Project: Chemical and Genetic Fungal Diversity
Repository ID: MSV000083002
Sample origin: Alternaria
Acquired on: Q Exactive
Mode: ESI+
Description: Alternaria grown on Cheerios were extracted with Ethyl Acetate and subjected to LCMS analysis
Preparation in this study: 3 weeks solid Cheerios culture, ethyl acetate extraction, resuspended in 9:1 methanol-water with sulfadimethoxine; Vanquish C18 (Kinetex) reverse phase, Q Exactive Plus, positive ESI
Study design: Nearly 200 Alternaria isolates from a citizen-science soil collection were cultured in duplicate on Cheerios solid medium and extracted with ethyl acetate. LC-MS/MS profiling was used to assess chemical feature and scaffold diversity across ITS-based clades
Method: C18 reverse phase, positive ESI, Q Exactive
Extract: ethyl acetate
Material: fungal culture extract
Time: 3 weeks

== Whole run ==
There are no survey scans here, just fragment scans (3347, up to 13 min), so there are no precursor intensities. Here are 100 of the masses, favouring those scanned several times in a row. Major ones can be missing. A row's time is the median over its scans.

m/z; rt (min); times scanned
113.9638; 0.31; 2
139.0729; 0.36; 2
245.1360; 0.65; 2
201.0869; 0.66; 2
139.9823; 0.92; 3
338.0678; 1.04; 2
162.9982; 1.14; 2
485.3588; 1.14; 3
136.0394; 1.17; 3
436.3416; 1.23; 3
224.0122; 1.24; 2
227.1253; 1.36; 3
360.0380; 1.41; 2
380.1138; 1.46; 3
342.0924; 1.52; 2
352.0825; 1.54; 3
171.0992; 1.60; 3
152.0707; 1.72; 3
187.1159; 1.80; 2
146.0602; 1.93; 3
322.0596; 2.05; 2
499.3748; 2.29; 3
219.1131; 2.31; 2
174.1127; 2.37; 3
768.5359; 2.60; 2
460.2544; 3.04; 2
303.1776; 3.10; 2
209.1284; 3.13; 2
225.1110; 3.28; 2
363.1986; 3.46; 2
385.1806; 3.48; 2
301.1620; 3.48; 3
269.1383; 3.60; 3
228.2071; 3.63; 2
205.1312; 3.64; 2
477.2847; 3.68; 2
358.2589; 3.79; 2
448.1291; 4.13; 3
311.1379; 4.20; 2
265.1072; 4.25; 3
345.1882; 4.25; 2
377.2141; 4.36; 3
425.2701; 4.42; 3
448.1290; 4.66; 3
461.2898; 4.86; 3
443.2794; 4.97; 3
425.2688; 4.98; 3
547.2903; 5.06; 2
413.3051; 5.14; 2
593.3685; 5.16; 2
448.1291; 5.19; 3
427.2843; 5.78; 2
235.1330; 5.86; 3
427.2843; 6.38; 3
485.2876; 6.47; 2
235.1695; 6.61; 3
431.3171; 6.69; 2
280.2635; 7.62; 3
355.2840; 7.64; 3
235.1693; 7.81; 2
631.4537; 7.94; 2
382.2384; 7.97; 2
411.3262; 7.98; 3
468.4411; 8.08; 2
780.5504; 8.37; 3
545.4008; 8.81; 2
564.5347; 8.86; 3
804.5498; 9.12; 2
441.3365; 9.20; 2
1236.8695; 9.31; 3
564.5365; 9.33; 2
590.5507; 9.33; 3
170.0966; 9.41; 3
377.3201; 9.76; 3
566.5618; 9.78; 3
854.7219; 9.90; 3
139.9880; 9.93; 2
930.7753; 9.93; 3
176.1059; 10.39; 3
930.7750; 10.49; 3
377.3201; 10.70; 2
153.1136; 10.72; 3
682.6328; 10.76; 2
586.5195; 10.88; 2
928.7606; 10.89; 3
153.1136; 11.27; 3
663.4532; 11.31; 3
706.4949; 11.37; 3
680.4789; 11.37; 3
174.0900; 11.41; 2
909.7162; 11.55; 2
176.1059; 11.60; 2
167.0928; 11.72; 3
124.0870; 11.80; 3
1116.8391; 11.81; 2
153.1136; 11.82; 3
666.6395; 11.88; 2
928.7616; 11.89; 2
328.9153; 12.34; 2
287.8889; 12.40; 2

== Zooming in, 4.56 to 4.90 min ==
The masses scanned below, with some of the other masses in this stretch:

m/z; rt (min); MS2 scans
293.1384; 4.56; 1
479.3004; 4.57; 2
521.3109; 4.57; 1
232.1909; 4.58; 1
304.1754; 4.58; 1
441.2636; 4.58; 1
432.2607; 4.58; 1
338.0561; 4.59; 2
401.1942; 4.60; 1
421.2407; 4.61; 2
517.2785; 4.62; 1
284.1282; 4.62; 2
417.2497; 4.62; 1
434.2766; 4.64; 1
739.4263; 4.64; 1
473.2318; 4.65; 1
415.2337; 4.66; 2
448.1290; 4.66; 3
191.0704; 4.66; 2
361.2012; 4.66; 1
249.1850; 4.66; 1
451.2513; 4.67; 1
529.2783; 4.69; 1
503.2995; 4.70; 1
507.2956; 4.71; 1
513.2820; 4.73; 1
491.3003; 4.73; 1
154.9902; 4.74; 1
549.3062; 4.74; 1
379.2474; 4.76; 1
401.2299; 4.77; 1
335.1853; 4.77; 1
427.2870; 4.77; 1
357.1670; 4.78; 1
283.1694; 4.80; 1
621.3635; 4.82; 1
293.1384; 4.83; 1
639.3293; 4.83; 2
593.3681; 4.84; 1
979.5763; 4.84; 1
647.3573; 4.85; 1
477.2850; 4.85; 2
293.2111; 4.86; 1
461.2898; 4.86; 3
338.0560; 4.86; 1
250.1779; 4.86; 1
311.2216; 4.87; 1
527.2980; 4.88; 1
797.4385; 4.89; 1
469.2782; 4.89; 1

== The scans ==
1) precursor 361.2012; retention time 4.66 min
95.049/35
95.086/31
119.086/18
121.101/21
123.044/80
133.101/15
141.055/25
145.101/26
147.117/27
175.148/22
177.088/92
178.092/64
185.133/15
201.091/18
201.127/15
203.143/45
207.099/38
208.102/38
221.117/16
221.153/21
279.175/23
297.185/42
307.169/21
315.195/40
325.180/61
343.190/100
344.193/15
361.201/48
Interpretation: Peaks explained: 343.190 C21H27O4+, 325.180 C21H25O3+, 315.195 C20H27O3+, 297.185 C20H25O2+, 203.143 C14H19O+, 123.044 C7H7O2+. C21H29O5+; most likely C21H28O5 as [M+H]+. No structure assigned. Estimated probability 0.75.

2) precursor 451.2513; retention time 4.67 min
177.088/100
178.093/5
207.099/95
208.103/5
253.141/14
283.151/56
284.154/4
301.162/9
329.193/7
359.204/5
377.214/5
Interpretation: Assigned product ions: 207.099 C8H11N6O+, 177.088 C7H9N6+. Best ion formula, uncertain: C17H35N6O8+. Estimated probability 0.57.
Candidates for C17H34N6O8 [M+H]+, with the chance of each:
- COCOCN(COC)c1nc(N(COC)COC)nc(N(COC)COCOC)n1: 0.16
- something else: 0.84

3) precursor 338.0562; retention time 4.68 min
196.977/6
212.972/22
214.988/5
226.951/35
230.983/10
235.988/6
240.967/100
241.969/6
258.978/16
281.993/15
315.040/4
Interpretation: Reads as inorganic or metal-containing ion. Estimated probability 0.80.

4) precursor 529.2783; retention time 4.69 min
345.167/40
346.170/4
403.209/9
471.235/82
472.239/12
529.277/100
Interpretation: Fragments: 471.235 C25H36NaO7+, 403.209 C21H32NaO6+, 345.167 C18H26NaO5+. C28H42NaO8+; most likely C28H42O8 as [M+Na]+. No structure assigned. Estimated probability 0.78.

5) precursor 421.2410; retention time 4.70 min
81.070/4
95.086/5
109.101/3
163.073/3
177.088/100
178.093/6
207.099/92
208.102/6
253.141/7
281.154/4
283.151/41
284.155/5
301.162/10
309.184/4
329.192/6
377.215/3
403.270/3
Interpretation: Fragment formulas: 329.192 C13H25N6O4+, 301.162 C11H21N6O4+, 207.099 C8H11N6O+, 177.088 C7H9N6+, 95.086 C7H11+. Likely COCOCN(COC)c1nc(N(COC)COC)nc(N(COC)COC)n1 (C16H32N6O7, [M+H]+). Estimated probability 0.74. Likely class: Organonitrogen compounds.
Candidates for C16H32N6O7 [M+H]+, with the chance of each:
- COCOCN(COC)c1nc(N(COC)COC)nc(N(COC)COC)n1: 0.74
- something else: 0.26

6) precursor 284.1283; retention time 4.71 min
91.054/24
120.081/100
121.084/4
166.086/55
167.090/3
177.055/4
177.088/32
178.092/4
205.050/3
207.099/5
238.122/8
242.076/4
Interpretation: Fragment formulas: 238.122 C16H16NO+, 166.086 C9H12NO2+, 120.081 C8H10N+, 91.054 C7H7+. Likely O=C(Cc1ccccc1)NC(Cc1ccccc1)C(=O)O (C17H17NO3, [M+H]+). Estimated probability 0.90. Likely class: Carboxylic acids and derivatives.
Candidates for C17H17NO3 [M+H]+, with the chance of each:
- O=C(Cc1ccccc1)NC(Cc1ccccc1)C(=O)O: 0.90
- something else: 0.10

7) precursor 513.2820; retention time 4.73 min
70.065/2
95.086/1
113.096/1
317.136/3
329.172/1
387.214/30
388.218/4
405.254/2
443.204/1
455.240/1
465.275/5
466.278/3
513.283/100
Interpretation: Assigned ions: 443.204 C23H32NaO7+, 387.214 C21H32NaO5+, 317.136 C16H22NaO5+, 113.096 C7H13O+, 95.086 C7H11+. C28H42NaO7+; most likely C28H42O7 as [M+Na]+. No structure assigned. Estimated probability 0.76.

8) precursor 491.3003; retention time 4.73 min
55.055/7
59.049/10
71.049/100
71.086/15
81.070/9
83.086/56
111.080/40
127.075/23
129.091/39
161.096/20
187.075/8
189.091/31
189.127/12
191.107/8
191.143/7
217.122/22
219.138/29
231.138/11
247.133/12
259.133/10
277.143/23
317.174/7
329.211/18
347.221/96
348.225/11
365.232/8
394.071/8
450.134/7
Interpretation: Appears at about the same time as scan 7, and together they fit one molecule, C28H42O7, as [M+Na]+ there and [M+H]+ here. That would make the ion C28H43O7+.

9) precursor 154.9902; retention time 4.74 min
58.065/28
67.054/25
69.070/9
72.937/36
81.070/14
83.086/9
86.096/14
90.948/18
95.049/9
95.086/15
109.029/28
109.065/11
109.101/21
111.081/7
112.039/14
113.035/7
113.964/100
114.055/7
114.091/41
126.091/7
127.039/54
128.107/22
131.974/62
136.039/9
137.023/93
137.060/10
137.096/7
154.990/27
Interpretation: Probably not a sample metabolite as such: iron adduct ion, FeC4H7N2O+. Estimated probability 0.93.

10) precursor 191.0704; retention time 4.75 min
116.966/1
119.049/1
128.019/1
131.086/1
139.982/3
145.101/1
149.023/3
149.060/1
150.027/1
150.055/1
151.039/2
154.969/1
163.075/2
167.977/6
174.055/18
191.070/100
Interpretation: Ion formula C11H11O3+; adduct and structure open. A better scan would help confirm this.

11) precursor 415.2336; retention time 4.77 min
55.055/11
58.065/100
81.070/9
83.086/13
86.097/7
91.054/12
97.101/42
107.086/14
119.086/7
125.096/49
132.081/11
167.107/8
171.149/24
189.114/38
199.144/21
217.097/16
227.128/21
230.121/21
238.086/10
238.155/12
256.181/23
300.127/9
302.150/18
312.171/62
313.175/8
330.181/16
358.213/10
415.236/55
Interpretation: Assigned product ions: 312.171 C18H22N3O2+, 58.065 C3H8N+. Tentatively Tentoxin, CC(C)CC1NC(=O)C(C)N(C)C(=O)CNC(=O)C(=Cc2ccccc2)N(C)C1=O or a related isomer (C22H30N4O4, [M+H]+). Estimated probability 0.55.

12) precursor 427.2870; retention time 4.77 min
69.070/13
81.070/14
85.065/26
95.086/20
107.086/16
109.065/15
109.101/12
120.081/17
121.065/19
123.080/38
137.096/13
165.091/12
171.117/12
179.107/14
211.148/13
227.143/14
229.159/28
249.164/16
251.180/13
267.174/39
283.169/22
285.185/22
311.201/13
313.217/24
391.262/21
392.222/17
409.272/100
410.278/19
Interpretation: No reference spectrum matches. No confident formula. Small ions: 123.080 C8H11O+, 121.065 C8H9O+, 120.081 C8H10N+, 95.086 C7H11+, 85.065 C5H9O+.

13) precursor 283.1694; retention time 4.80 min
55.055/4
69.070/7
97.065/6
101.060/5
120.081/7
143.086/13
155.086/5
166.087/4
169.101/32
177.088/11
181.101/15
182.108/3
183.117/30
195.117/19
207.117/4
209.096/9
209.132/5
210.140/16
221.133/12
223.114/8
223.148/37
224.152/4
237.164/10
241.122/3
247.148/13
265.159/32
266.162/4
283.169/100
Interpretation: Peaks explained: 265.159 C19H21O+, 223.148 C17H19+. The ion is best explained as C19H23O2+.

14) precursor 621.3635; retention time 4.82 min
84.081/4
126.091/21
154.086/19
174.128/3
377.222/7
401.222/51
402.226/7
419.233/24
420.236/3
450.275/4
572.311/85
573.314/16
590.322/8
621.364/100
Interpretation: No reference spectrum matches. No confident formula. Small ions: 154.086 C8H12NO2+, 126.091 C7H12NO+, 84.081 C5H10N+.

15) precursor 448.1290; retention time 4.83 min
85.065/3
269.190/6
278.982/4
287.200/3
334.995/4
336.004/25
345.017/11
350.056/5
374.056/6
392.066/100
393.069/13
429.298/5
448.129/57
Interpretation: Reads as metal adduct ion. Estimated probability 0.50.

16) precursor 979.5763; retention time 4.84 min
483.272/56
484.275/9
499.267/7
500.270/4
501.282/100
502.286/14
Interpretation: C54H84NaO14+; most likely C27H42O7 as [2M+Na]+. No structure assigned. This ion alone may not settle the call. Estimated probability 0.72.

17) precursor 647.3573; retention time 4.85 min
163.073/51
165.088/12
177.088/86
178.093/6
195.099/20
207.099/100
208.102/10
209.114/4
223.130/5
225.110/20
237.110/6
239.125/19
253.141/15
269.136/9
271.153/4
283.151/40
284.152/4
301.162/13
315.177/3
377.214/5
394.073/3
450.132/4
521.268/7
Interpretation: Fragment formulas: 207.099 C8H11N6O+, 177.088 C7H9N6+, 163.073 C6H7N6+. Best ion formula, uncertain: C24H47N12O9+. Estimated probability 0.54.
Candidates for C24H46N12O9 [M+H]+, with the chance of each:
- COCN(COC)c1nc(NCOCNc2nc(N(COC)COC)nc(N(COC)COC)n2)nc(N(COC)COC)n1: 0.33
- something else: 0.67

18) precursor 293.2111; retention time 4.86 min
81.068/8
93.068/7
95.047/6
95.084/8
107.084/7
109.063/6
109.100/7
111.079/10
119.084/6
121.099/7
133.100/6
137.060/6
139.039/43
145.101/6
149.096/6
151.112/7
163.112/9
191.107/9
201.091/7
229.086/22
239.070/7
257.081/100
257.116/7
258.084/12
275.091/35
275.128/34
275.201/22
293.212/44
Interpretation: Ion formula C18H29O3+; adduct and structure open. A better scan would help confirm this. Some main peaks are unassigned, so the spectrum may be mixed.

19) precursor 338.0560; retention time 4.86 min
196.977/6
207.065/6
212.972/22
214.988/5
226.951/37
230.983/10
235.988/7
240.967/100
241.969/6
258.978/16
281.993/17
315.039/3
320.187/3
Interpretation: Reads as inorganic or metal-containing ion. Estimated probability 0.80.

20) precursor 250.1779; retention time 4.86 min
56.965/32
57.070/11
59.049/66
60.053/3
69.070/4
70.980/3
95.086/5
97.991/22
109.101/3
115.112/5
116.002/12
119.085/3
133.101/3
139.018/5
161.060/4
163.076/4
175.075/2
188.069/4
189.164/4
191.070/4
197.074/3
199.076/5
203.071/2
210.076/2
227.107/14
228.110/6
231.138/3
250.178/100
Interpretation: Ion formula C13H25NNaO2+; adduct and structure open. This ion alone may not settle the call.

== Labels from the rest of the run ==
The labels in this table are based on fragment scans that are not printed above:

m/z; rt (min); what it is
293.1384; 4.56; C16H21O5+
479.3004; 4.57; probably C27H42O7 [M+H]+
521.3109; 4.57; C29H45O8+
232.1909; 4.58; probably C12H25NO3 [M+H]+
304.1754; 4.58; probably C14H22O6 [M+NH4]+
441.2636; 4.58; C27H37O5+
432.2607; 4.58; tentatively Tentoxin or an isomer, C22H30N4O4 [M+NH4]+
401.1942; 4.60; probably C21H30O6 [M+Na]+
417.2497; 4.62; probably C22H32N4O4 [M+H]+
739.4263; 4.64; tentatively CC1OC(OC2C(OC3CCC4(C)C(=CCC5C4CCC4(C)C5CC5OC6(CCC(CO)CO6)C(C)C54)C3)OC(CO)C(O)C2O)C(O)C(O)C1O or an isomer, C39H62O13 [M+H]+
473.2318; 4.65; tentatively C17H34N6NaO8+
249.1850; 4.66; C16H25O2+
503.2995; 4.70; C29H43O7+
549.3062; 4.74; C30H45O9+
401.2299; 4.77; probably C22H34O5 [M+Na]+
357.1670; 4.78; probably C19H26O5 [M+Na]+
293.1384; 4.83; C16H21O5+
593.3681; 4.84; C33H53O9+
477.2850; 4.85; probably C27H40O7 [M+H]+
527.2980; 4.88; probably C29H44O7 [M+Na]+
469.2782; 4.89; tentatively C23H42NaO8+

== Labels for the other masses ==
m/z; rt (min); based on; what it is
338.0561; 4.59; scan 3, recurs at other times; probably an inorganic or metal-containing ion (perhaps background, or a peak's tail)
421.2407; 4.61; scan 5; likely COCOCN(COC)c1nc(N(COC)COC)nc(N(COC)COC)n1, C16H32N6O7 [M+H]+, usually a lab contaminant
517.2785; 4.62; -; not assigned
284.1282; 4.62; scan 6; likely O=C(Cc1ccccc1)NC(Cc1ccccc1)C(=O)O, C17H17NO3 [M+H]+
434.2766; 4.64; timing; probably [M+NH4]+ of the molecule that gives 417.2497 (C22H32N4O4)
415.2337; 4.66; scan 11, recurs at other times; tentatively Tentoxin or an isomer, C22H30N4O4 [M+H]+ (perhaps background, or a peak's tail)
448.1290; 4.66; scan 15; probably a metal adduct ion
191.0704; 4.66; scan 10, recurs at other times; probably C11H11O3+ (perhaps background, or a peak's tail)
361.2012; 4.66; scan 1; probably C21H28O5 [M+H]+
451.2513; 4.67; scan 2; tentatively C17H35N6O8+
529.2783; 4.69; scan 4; probably C28H42O8 [M+Na]+
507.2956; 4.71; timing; probably [M+H]+ of the molecule that gives 529.2783 (C28H42O8)
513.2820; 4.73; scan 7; probably C28H42O7 [M+Na]+
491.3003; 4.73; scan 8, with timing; probably [M+H]+ of the molecule that gives 513.2820 (C28H42O7)
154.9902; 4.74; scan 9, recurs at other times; probably an iron adduct ion (perhaps background, or a peak's tail)
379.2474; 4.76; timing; probably [M+H]+ of the molecule that gives 401.2299 (C22H34O5)
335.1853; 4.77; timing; probably [M+H]+ of the molecule that gives 357.1670 (C19H26O5)
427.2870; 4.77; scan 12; not assigned
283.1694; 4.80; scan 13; C19H23O2+
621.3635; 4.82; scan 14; not assigned
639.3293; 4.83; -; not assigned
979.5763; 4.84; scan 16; probably C27H42O7 [2M+Na]+
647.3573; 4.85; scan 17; tentatively C24H47N12O9+
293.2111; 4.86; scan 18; probably C18H29O3+ (the spectrum may be mixed)
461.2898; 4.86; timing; probably [M+H-H2O]+ of the molecule that gives 979.5763 (C27H42O7)
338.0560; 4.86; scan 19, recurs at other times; probably an inorganic or metal-containing ion (perhaps background, or a peak's tail)
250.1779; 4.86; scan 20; probably C13H25NNaO2+
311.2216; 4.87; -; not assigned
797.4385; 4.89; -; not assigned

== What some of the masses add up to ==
- At 4.62 min, 2 masses probably come from one molecule, C22H32N4O4: 417.2497 [M+H]+ and 434.2766 [M+NH4]+.
- At 4.69 min, 2 masses probably come from one molecule, C28H42O8: 529.2783 [M+Na]+ and 507.2956 [M+H]+.
- At 4.73 min, 2 masses probably come from one molecule, C28H42O7: 513.2820 [M+Na]+ and 491.3003 [M+H]+.
- At 4.77 min, 2 masses probably come from one molecule, C22H34O5: 401.2299 [M+Na]+ and 379.2474 [M+H]+.
- At 4.78 min, 2 masses probably come from one molecule, C19H26O5: 357.1670 [M+Na]+ and 335.1853 [M+H]+.
- At 4.84 min, 2 masses probably come from one molecule, C27H42O7: 979.5763 [2M+Na]+ and 461.2898 [M+H-H2O]+.